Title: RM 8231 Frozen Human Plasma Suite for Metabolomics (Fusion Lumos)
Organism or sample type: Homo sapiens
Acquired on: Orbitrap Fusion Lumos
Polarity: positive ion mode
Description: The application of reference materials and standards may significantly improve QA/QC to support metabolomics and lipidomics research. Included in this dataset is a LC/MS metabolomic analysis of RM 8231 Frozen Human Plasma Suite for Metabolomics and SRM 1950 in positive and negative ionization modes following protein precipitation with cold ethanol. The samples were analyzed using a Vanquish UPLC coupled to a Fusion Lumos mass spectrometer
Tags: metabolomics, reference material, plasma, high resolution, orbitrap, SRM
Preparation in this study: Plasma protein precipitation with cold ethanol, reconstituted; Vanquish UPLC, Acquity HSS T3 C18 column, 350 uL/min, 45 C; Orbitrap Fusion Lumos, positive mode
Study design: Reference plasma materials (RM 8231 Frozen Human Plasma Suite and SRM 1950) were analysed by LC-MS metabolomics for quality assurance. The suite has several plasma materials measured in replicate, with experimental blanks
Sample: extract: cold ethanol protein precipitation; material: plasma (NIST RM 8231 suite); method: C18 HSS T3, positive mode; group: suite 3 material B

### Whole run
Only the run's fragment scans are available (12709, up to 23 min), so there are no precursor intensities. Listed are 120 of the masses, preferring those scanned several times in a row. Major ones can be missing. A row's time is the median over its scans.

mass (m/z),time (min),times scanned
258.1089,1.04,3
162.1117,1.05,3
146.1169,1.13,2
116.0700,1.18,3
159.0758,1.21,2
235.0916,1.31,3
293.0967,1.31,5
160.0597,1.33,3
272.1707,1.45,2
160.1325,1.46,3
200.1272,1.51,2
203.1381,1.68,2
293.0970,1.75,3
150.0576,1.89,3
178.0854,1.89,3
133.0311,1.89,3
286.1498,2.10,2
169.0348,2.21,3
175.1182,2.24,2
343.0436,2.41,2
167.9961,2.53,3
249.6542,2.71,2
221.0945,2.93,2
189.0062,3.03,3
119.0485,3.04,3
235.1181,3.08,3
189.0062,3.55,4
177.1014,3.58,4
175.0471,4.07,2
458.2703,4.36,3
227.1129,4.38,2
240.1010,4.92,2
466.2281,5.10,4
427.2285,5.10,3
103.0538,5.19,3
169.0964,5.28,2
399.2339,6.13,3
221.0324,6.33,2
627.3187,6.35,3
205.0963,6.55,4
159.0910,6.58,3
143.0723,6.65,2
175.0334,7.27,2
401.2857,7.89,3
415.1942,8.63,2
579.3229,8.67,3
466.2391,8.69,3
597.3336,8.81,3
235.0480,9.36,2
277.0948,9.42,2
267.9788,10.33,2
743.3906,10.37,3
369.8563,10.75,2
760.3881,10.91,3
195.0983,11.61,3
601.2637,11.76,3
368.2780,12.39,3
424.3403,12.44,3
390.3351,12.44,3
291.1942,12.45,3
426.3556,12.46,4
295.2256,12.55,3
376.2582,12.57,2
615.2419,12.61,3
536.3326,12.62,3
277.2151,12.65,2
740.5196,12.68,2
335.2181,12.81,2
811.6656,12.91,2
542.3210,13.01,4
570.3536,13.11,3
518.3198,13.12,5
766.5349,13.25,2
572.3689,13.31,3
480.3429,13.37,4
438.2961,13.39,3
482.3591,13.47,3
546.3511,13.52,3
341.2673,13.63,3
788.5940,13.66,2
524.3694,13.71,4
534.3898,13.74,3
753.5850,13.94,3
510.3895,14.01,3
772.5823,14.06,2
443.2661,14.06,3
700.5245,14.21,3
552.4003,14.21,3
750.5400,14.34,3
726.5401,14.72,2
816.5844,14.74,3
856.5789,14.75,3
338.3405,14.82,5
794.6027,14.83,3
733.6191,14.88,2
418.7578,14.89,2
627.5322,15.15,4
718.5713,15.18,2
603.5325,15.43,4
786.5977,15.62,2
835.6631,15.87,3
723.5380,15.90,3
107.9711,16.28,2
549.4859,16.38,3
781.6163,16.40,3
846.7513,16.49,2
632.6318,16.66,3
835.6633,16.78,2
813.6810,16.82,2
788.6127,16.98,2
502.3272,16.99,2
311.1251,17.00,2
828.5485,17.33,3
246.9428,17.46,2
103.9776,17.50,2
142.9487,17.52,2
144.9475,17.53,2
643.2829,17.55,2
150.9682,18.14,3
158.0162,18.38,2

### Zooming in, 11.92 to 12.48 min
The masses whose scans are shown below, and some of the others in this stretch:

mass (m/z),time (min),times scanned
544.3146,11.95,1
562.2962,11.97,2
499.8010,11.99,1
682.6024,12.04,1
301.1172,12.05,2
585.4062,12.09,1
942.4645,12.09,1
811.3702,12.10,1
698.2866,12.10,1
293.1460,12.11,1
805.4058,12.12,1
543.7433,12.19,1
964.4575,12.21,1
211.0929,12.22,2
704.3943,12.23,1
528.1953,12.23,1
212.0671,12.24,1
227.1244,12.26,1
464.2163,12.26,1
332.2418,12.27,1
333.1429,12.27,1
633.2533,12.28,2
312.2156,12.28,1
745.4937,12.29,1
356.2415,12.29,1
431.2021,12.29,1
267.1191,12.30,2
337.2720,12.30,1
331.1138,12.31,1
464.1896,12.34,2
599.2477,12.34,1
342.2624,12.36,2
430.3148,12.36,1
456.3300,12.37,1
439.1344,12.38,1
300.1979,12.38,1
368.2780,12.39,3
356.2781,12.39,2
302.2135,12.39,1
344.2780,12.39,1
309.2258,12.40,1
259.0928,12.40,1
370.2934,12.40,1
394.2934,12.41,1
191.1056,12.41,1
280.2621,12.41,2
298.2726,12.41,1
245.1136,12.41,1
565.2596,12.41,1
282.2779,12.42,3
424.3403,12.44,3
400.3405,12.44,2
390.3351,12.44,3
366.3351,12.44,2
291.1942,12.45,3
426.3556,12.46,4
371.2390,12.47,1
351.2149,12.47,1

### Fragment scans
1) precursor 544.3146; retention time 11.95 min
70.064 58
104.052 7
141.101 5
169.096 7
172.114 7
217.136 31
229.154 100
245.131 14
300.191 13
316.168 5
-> C25H46N5O6S+; most likely C25H45N5O6S as [M+H]+. No structure assigned. Likely class: Polypeptides.
Peak formulas, by exact mass:
m/z 70.064 C4H8N+
m/z 104.052 C4H10NS+
m/z 141.101 C7H13N2O+
m/z 169.096 C8H13N2O2+
m/z 172.114 C9H18NS+
m/z 217.136 C10H21N2OS+
m/z 229.154 C11H21N2O3+

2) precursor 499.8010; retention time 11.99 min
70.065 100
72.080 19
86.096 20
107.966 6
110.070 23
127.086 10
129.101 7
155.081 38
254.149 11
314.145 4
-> Fragments with one fitting formula: 155.081 C7H11N2O2+, 129.101 C6H13N2O+, 127.086 C6H11N2O+, 110.070 C5H8N3+, 86.096 C5H12N+, 72.080 C4H10N+, 70.065 C4H8N+. Often a marker: 110.070 (histidine immonium), 86.096 (leucine or isoleucine immonium), 70.065 (proline immonium); isomers are possible. No confident formula. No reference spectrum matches.

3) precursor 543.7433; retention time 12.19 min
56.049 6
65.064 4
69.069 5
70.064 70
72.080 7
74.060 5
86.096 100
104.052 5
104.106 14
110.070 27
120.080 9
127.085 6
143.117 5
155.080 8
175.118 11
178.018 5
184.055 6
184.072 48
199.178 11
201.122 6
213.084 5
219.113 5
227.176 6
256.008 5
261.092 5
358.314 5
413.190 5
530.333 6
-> Fragments with one fitting formula: 155.080 C7H11N2O2+, 127.085 C6H11N2O+, 120.080 C8H10N+, 110.070 C5H8N3+, 104.106 C5H14NO+, 86.096 C5H12N+, 72.080 C4H10N+, 70.064 C4H8N+, 56.049 C3H6N+. Often a marker: 110.070 (histidine immonium), 70.064 (proline immonium); isomers are possible. No confident formula. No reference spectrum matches.

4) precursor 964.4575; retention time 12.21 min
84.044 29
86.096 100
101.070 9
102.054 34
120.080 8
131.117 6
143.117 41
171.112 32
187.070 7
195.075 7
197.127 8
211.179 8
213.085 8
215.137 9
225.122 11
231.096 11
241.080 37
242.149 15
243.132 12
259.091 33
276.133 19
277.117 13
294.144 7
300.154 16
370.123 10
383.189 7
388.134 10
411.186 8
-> C43H66N9O16+; most likely C43H65N9O16 as [M+H]+. No structure assigned.
Peak formulas, by exact mass:
m/z 84.044 C4H6NO+
m/z 86.096 C5H12N+
m/z 101.070 C4H9N2O+
m/z 102.054 C4H8NO2+
m/z 120.080 C8H10N+
m/z 131.117 C6H15N2O+
m/z 143.117 C7H15N2O+
m/z 171.112 C8H15N2O2+
m/z 187.070 C7H11N2O4+
m/z 195.075 C9H11N2O3+
m/z 197.127 C10H17N2O2+
m/z 211.179 C12H23N2O+
m/z 213.085 C9H13N2O4+
m/z 215.137 C10H19N2O3+
m/z 225.122 C11H17N2O3+
m/z 231.096 C9H15N2O5+
m/z 241.080 C10H13N2O5+
m/z 242.149 C11H20N3O3+
m/z 276.133 C14H18N3O3+
m/z 300.154 C14H18N7O+
m/z 370.123 C16H16N7O4+
m/z 388.134 C16H18N7O5+

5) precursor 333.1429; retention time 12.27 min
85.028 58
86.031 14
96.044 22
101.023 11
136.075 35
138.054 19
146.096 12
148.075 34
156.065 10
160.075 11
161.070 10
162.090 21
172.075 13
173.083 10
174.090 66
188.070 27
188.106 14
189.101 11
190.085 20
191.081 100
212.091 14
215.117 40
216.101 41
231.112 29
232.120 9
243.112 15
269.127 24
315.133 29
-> C17H21N2O5+; most likely C17H20N2O5 as [M+H]+. No structure assigned.
Peak formulas, by exact mass:
m/z 85.028 C4H5O2+
m/z 96.044 C5H6NO+
m/z 101.023 C4H5O3+
m/z 136.075 C8H10NO+
m/z 138.054 C7H8NO2+
m/z 146.096 C10H12N+
m/z 148.075 C9H10NO+
m/z 156.065 C7H10NO3+
m/z 160.075 C10H10NO+
m/z 161.070 C9H9N2O+
m/z 162.090 C10H12NO+
m/z 172.075 C11H10NO+
m/z 174.090 C11H12NO+
m/z 188.070 C11H10NO2+
m/z 188.106 C12H14NO+
m/z 189.101 C11H13N2O+
m/z 190.085 C11H12NO2+
m/z 191.081 C10H11N2O2+
m/z 212.091 C10H14NO4+
m/z 215.117 C13H15N2O+
m/z 216.101 C13H14NO2+
m/z 231.112 C13H15N2O2+
m/z 243.112 C14H15N2O2+ (C3H6O3 lost)
m/z 269.127 C16H17N2O2+ (CH2O2 + H2O lost)

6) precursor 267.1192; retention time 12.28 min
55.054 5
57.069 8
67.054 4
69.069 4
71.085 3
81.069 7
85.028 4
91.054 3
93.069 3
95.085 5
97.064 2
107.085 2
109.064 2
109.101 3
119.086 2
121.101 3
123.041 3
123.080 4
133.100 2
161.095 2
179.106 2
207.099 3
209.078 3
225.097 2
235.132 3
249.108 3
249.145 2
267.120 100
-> Ion formula probably C12H20NaO5+.
Peak formulas, by exact mass:
m/z 55.054 C4H7+
m/z 57.069 C4H9+
m/z 67.054 C5H7+
m/z 69.069 C5H9+
m/z 71.085 C5H11+
m/z 81.069 C6H9+
m/z 85.028 C4H5O2+
m/z 91.054 C7H7+
m/z 93.069 C7H9+
m/z 95.085 C7H11+
m/z 97.064 C6H9O+
m/z 107.085 C8H11+
m/z 109.064 C7H9O+
m/z 109.101 C8H13+
m/z 119.086 C9H11+
m/z 121.101 C9H13+
m/z 123.041 C5H8NaO2+
m/z 123.080 C8H11O+
m/z 133.100 C10H13+
m/z 161.095 C11H13O+
m/z 179.106 C11H15O2+
m/z 207.099 C12H15O3+
m/z 249.108 C12H18NaO4+ (H2O lost)
m/z 267.120 precursor

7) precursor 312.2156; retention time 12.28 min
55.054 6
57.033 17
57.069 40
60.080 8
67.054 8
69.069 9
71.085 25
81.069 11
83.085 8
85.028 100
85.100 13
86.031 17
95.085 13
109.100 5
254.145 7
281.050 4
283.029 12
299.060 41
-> CAR 10:2, C17H29NO4, [M+H]+; acylcarnitine by its class-specific fragments.
Peak formulas, by exact mass:
m/z 55.054 C4H7+
m/z 57.033 C3H5O+
m/z 57.069 C4H9+
m/z 60.080 C3H10N+
m/z 67.054 C5H7+
m/z 69.069 C5H9+
m/z 71.085 C5H11+
m/z 81.069 C6H9+
m/z 83.085 C6H11+
m/z 85.028 C4H5O2+
m/z 85.100 C6H13+
m/z 95.085 C7H11+
m/z 109.100 C8H13+

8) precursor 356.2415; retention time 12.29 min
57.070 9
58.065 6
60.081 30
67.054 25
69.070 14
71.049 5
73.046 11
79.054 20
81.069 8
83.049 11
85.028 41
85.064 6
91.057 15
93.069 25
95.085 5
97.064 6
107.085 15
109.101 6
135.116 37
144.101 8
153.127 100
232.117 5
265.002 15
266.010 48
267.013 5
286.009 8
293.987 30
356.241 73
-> acylcarnitine; CAR 12:2;O; C19H33NO5; [M+H]+.
Peak formulas, by exact mass:
m/z 57.070 C4H9+
m/z 58.065 C3H8N+
m/z 60.081 C3H10N+
m/z 67.054 C5H7+
m/z 69.070 C5H9+
m/z 71.049 C4H7O+
m/z 79.054 C6H7+
m/z 81.069 C6H9+
m/z 83.049 C5H7O+
m/z 85.028 C4H5O2+
m/z 85.064 C5H9O+
m/z 93.069 C7H9+
m/z 95.085 C7H11+
m/z 97.064 C6H9O+
m/z 107.085 C8H11+
m/z 109.101 C8H13+
m/z 135.116 C10H15+
m/z 144.101 C7H14NO2+
m/z 153.127 C10H17O+
m/z 232.117 C10H18NO5+
m/z 356.241 precursor

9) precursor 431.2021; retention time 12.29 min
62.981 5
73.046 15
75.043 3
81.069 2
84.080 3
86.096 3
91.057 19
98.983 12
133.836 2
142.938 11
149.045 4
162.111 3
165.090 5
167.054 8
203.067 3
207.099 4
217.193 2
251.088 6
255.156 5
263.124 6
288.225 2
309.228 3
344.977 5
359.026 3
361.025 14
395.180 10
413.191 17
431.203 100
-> Mass differences fit H2O to 413.191, 2 H2O to 395.180. Fragments with one fitting formula: 165.090 C10H13O2+, 162.111 C7H16NO3+, 149.045 C6H5N4O+, 86.096 C5H12N+, 84.080 C5H10N+, 81.069 C6H9+, 75.043 C3H7O2+. Often a marker: 86.096 (leucine or isoleucine immonium), 84.080 (lysine or pipecolate immonium); isomers are possible. No confident formula. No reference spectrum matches.

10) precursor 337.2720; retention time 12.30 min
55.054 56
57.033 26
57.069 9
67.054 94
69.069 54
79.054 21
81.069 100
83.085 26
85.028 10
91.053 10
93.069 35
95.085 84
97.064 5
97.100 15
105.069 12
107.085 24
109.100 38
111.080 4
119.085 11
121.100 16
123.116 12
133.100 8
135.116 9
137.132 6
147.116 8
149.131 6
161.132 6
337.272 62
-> The ion is C21H37O3+.
Peak formulas, by exact mass:
m/z 55.054 C4H7+
m/z 57.033 C3H5O+
m/z 57.069 C4H9+
m/z 67.054 C5H7+
m/z 69.069 C5H9+
m/z 79.054 C6H7+
m/z 81.069 C6H9+
m/z 83.085 C6H11+
m/z 85.028 C4H5O2+
m/z 91.053 C7H7+
m/z 93.069 C7H9+
m/z 95.085 C7H11+
m/z 97.064 C6H9O+
m/z 97.100 C7H13+
m/z 105.069 C8H9+
m/z 107.085 C8H11+
m/z 109.100 C8H13+
m/z 111.080 C7H11O+
m/z 119.085 C9H11+
m/z 121.100 C9H13+
m/z 123.116 C9H15+
m/z 133.100 C10H13+
m/z 135.116 C10H15+
m/z 137.132 C10H17+
m/z 147.116 C11H15+
m/z 149.131 C11H17+
m/z 161.132 C12H17+
m/z 337.272 precursor

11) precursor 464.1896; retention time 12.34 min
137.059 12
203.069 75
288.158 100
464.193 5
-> The ion is C23H30NO9+.

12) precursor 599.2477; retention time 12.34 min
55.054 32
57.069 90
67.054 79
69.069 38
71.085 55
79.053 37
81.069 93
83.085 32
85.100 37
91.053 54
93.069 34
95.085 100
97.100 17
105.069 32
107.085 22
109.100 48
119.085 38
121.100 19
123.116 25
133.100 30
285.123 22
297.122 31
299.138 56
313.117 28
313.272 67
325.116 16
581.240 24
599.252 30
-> C33H35N4O7+; most likely C33H34N4O7 as [M+H]+. No structure assigned. Likely class: Tetrapyrroles and derivatives. This scan alone may not settle the call.
Peak formulas, by exact mass:
m/z 55.054 C4H7+
m/z 57.069 C4H9+
m/z 67.054 C5H7+
m/z 69.069 C5H9+
m/z 71.085 C5H11+
m/z 79.053 C6H7+
m/z 81.069 C6H9+
m/z 83.085 C6H11+
m/z 85.100 C6H13+
m/z 91.053 C7H7+
m/z 93.069 C7H9+
m/z 95.085 C7H11+
m/z 97.100 C7H13+
m/z 105.069 C8H9+
m/z 107.085 C8H11+
m/z 109.100 C8H13+
m/z 119.085 C9H11+
m/z 121.100 C9H13+
m/z 123.116 C9H15+
m/z 133.100 C10H13+
m/z 297.122 C17H17N2O3+
m/z 299.138 C17H19N2O3+
m/z 325.116 C18H17N2O4+
m/z 599.252 precursor

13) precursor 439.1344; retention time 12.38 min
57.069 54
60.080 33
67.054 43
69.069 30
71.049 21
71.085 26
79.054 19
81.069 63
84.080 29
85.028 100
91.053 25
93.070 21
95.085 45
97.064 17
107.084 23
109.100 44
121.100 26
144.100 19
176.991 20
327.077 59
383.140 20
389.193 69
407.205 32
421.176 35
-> Fragments with one fitting formula: 121.100 C9H13+, 109.100 C8H13+, 107.084 C8H11+, 97.064 C6H9O+, 95.085 C7H11+, 91.053 C7H7+, 85.028 C4H5O2+, 84.080 C5H10N+, 81.069 C6H9+, 79.054 C6H7+, 71.085 C5H11+, 71.049 C4H7O+, 69.069 C5H9+, 67.054 C5H7+, 60.080 C3H10N+, 57.069 C4H9+. Often a marker: 91.053 (benzyl or tropylium), 85.028 (the acylcarnitine marker), 84.080 (lysine or pipecolate immonium); isomers are possible. No confident formula. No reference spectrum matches.

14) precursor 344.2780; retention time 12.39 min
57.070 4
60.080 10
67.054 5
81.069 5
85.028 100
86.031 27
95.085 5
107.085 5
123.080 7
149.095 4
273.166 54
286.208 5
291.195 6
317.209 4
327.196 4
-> The ion is C19H38NO4+. Likely class: Fatty Acyls.
Peak formulas, by exact mass:
m/z 57.070 C4H9+
m/z 60.080 C3H10N+
m/z 67.054 C5H7+
m/z 81.069 C6H9+
m/z 85.028 C4H5O2+
m/z 95.085 C7H11+
m/z 107.085 C8H11+
m/z 123.080 C8H11O+
m/z 149.095 C10H13O+

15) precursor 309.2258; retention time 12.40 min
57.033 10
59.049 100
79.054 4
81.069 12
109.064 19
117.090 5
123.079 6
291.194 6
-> C15H33O6+; most likely C15H32O6 as [M+H]+. No structure assigned. Likely class: Organooxygen compounds.
Peak formulas, by exact mass:
m/z 57.033 C3H5O+
m/z 59.049 C3H7O+
m/z 79.054 C6H7+
m/z 81.069 C6H9+
m/z 109.064 C7H9O+
m/z 117.090 C6H13O2+
m/z 123.079 C8H11O+

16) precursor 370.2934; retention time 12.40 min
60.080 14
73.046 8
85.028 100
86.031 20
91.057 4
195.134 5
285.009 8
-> The ion is C21H40NO4+. Likely class: Fatty Acyls.
Peak formulas, by exact mass:
m/z 60.080 C3H10N+
m/z 85.028 C4H5O2+

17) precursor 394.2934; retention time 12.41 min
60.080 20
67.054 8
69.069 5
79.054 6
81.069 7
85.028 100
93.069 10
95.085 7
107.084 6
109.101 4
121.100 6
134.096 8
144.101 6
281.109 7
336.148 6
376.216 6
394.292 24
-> The ion is C23H40NO4+. Likely class: Fatty Acyls.
Peak formulas, by exact mass:
m/z 60.080 C3H10N+
m/z 67.054 C5H7+
m/z 69.069 C5H9+
m/z 79.054 C6H7+
m/z 81.069 C6H9+
m/z 85.028 C4H5O2+
m/z 93.069 C7H9+
m/z 95.085 C7H11+
m/z 107.084 C8H11+
m/z 109.101 C8H13+
m/z 121.100 C9H13+
m/z 134.096 C9H12N+
m/z 144.101 C7H14NO2+
m/z 394.292 precursor

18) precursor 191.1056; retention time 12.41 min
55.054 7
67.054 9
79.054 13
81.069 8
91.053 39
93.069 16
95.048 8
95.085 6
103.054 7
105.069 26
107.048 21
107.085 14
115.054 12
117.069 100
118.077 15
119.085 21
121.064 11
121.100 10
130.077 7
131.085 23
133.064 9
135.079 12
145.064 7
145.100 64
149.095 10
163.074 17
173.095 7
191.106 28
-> The ion is C12H15O2+. May be an in-source fragment.
Peak formulas, by exact mass:
m/z 55.054 C4H7+
m/z 67.054 C5H7+
m/z 79.054 C6H7+
m/z 81.069 C6H9+
m/z 91.053 C7H7+
m/z 93.069 C7H9+ (C5H6O2 lost)
m/z 95.048 C6H7O+ (C6H8O lost)
m/z 95.085 C7H11+ (C5H4O2 lost)
m/z 103.054 C8H7+ (C4H8O2 lost)
m/z 105.069 C8H9+ (C4H6O2 lost)
m/z 107.048 C7H7O+ (C5H8O lost)
m/z 107.085 C8H11+ (C4H4O2 lost)
m/z 115.054 C9H7+ (C3H8O2 lost)
m/z 117.069 C9H9+ (C3H6O2 lost)
m/z 118.077 C9H10+•
m/z 119.085 C9H11+ (C3H4O2 lost)
m/z 121.064 C8H9O+ (C4H6O lost)
m/z 121.100 C9H13+ (C3H2O2 lost)
m/z 131.085 C10H11+ (C2H4O2 lost)
m/z 133.064 C9H9O+ (C3H6O lost)
m/z 135.079 C9H11O+ (C3H4O lost)
m/z 145.064 C10H9O+ (C2H6O lost)
m/z 145.100 C11H13+ (CH2O2 lost)
m/z 149.095 C10H13O+ (C2H2O lost)
m/z 163.074 C10H11O2+ (C2H4 lost)
m/z 173.095 C12H13O+ (H2O lost)
m/z 191.106 precursor

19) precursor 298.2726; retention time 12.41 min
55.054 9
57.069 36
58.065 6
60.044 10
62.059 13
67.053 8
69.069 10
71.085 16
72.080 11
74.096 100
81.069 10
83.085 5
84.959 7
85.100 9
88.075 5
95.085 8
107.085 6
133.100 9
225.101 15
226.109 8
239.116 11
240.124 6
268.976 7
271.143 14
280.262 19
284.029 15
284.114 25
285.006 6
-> The ion is C18H36NO2+.
Peak formulas, by exact mass:
m/z 55.054 C4H7+
m/z 57.069 C4H9+
m/z 58.065 C3H8N+
m/z 60.044 C2H6NO+
m/z 62.059 C2H8NO+
m/z 67.053 C5H7+
m/z 69.069 C5H9+
m/z 71.085 C5H11+
m/z 72.080 C4H10N+
m/z 74.096 C4H12N+
m/z 81.069 C6H9+
m/z 83.085 C6H11+
m/z 85.100 C6H13+
m/z 88.075 C4H10NO+
m/z 95.085 C7H11+
m/z 107.085 C8H11+
m/z 133.100 C10H13+
m/z 280.262 C18H34NO+ (H2O lost)

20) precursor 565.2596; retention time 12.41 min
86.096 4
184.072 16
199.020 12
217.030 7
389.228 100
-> C27H42NaO11+; most likely C27H42O11 as [M+Na]+. No structure assigned. Likely class: Steroids and steroid derivatives.
Peak formulas, by exact mass:
m/z 199.020 C6H8NaO6+
m/z 217.030 C6H10NaO7+
m/z 389.228 C21H34NaO5+
Possible structures for C27H42O11 [M+Na]+ (probability):
Cortolone-3-glucuronide, CC12CC(OC3OC(C(=O)O)C(O)C(O)C3O)CCC1CCC1C2C(=O)CC2(C)C1CCC2(O)C(O)CO: 45%
CC12CCC(O)CC1CCC1C2C(O)CC2(C)C1CCC2(O)C(=O)COC1OC(C(=O)O)C(O)C(O)C1O: 15%
CC12CCC(OC3OC(C(=O)O)C(O)C(O)C3O)CC1CCC1C2C(O)CC2(C)C1CCC2(O)C(=O)CO: 12%
CC(=O)C1CCC2C3CCC4CC(O)(OC5OC(C(=O)O)C(O)C(O)C5O)C(O)(O)CC4(C)C3CCC12C: 3%
not listed: 25%

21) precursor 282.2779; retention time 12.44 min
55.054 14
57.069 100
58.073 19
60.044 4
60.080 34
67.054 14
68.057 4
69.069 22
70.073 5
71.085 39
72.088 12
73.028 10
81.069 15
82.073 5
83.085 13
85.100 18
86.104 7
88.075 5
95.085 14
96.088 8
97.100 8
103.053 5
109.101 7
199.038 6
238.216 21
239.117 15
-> The ion is C18H36NO+.
Peak formulas, by exact mass:
m/z 55.054 C4H7+
m/z 57.069 C4H9+
m/z 60.044 C2H6NO+
m/z 60.080 C3H10N+
m/z 67.054 C5H7+
m/z 69.069 C5H9+
m/z 71.085 C5H11+
m/z 81.069 C6H9+
m/z 83.085 C6H11+
m/z 85.100 C6H13+
m/z 88.075 C4H10NO+
m/z 95.085 C7H11+
m/z 97.100 C7H13+
m/z 109.101 C8H13+
m/z 238.216 C15H28NO+ (C3H8 lost)

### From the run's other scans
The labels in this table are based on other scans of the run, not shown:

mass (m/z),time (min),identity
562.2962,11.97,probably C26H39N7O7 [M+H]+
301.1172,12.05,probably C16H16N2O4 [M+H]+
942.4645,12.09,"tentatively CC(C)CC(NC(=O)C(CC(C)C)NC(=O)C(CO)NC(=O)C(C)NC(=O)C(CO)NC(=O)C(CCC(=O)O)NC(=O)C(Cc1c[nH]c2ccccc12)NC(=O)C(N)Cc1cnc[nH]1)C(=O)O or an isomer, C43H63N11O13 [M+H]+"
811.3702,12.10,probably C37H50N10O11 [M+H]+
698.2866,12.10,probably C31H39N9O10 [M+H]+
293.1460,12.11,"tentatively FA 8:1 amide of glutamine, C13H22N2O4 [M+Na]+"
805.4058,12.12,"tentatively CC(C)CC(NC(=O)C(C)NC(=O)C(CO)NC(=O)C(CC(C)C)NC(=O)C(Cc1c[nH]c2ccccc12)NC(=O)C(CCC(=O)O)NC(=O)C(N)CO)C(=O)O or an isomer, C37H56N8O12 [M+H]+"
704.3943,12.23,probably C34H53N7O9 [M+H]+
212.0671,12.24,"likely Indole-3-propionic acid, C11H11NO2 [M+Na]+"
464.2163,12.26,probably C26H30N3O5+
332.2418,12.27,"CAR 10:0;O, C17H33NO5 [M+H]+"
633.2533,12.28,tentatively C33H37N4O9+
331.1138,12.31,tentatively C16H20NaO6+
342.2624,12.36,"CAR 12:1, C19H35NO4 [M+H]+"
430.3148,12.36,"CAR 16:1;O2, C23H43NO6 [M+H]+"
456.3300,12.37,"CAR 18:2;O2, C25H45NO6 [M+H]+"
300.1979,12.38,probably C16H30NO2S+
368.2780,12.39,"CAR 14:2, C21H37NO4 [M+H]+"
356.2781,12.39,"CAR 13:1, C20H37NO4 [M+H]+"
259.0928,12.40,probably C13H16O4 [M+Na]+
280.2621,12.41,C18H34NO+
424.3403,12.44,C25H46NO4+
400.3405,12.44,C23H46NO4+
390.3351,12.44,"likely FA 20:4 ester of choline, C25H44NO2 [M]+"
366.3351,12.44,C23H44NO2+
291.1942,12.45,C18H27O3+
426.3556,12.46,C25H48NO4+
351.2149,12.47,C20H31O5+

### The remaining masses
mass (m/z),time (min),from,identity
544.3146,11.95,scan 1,probably C25H45N5O6S [M+H]+
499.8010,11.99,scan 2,unknown
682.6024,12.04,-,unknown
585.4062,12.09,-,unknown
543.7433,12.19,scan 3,unknown
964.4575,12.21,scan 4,probably C43H65N9O16 [M+H]+
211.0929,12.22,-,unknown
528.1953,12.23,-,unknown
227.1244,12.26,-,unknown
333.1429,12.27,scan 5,probably C17H20N2O5 [M+H]+
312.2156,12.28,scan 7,"CAR 10:2, C17H29NO4 [M+H]+"
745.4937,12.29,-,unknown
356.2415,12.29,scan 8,"CAR 12:2;O, C19H33NO5 [M+H]+"
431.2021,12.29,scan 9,unknown
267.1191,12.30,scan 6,tentatively C12H20NaO5+
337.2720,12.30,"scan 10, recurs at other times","C21H37O3+ (perhaps background, or a peak's tail)"
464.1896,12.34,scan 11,probably C23H30NO9+
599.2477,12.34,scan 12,probably C33H34N4O7 [M+H]+
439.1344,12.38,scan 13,unknown
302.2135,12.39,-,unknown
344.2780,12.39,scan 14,C19H38NO4+
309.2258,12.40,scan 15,probably C15H32O6 [M+H]+
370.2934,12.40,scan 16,C21H40NO4+
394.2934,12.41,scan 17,C23H40NO4+
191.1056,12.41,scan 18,C12H15O2+
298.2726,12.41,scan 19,C18H36NO2+
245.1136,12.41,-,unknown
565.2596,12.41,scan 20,probably C27H42O11 [M+Na]+
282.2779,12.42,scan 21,C18H36NO+
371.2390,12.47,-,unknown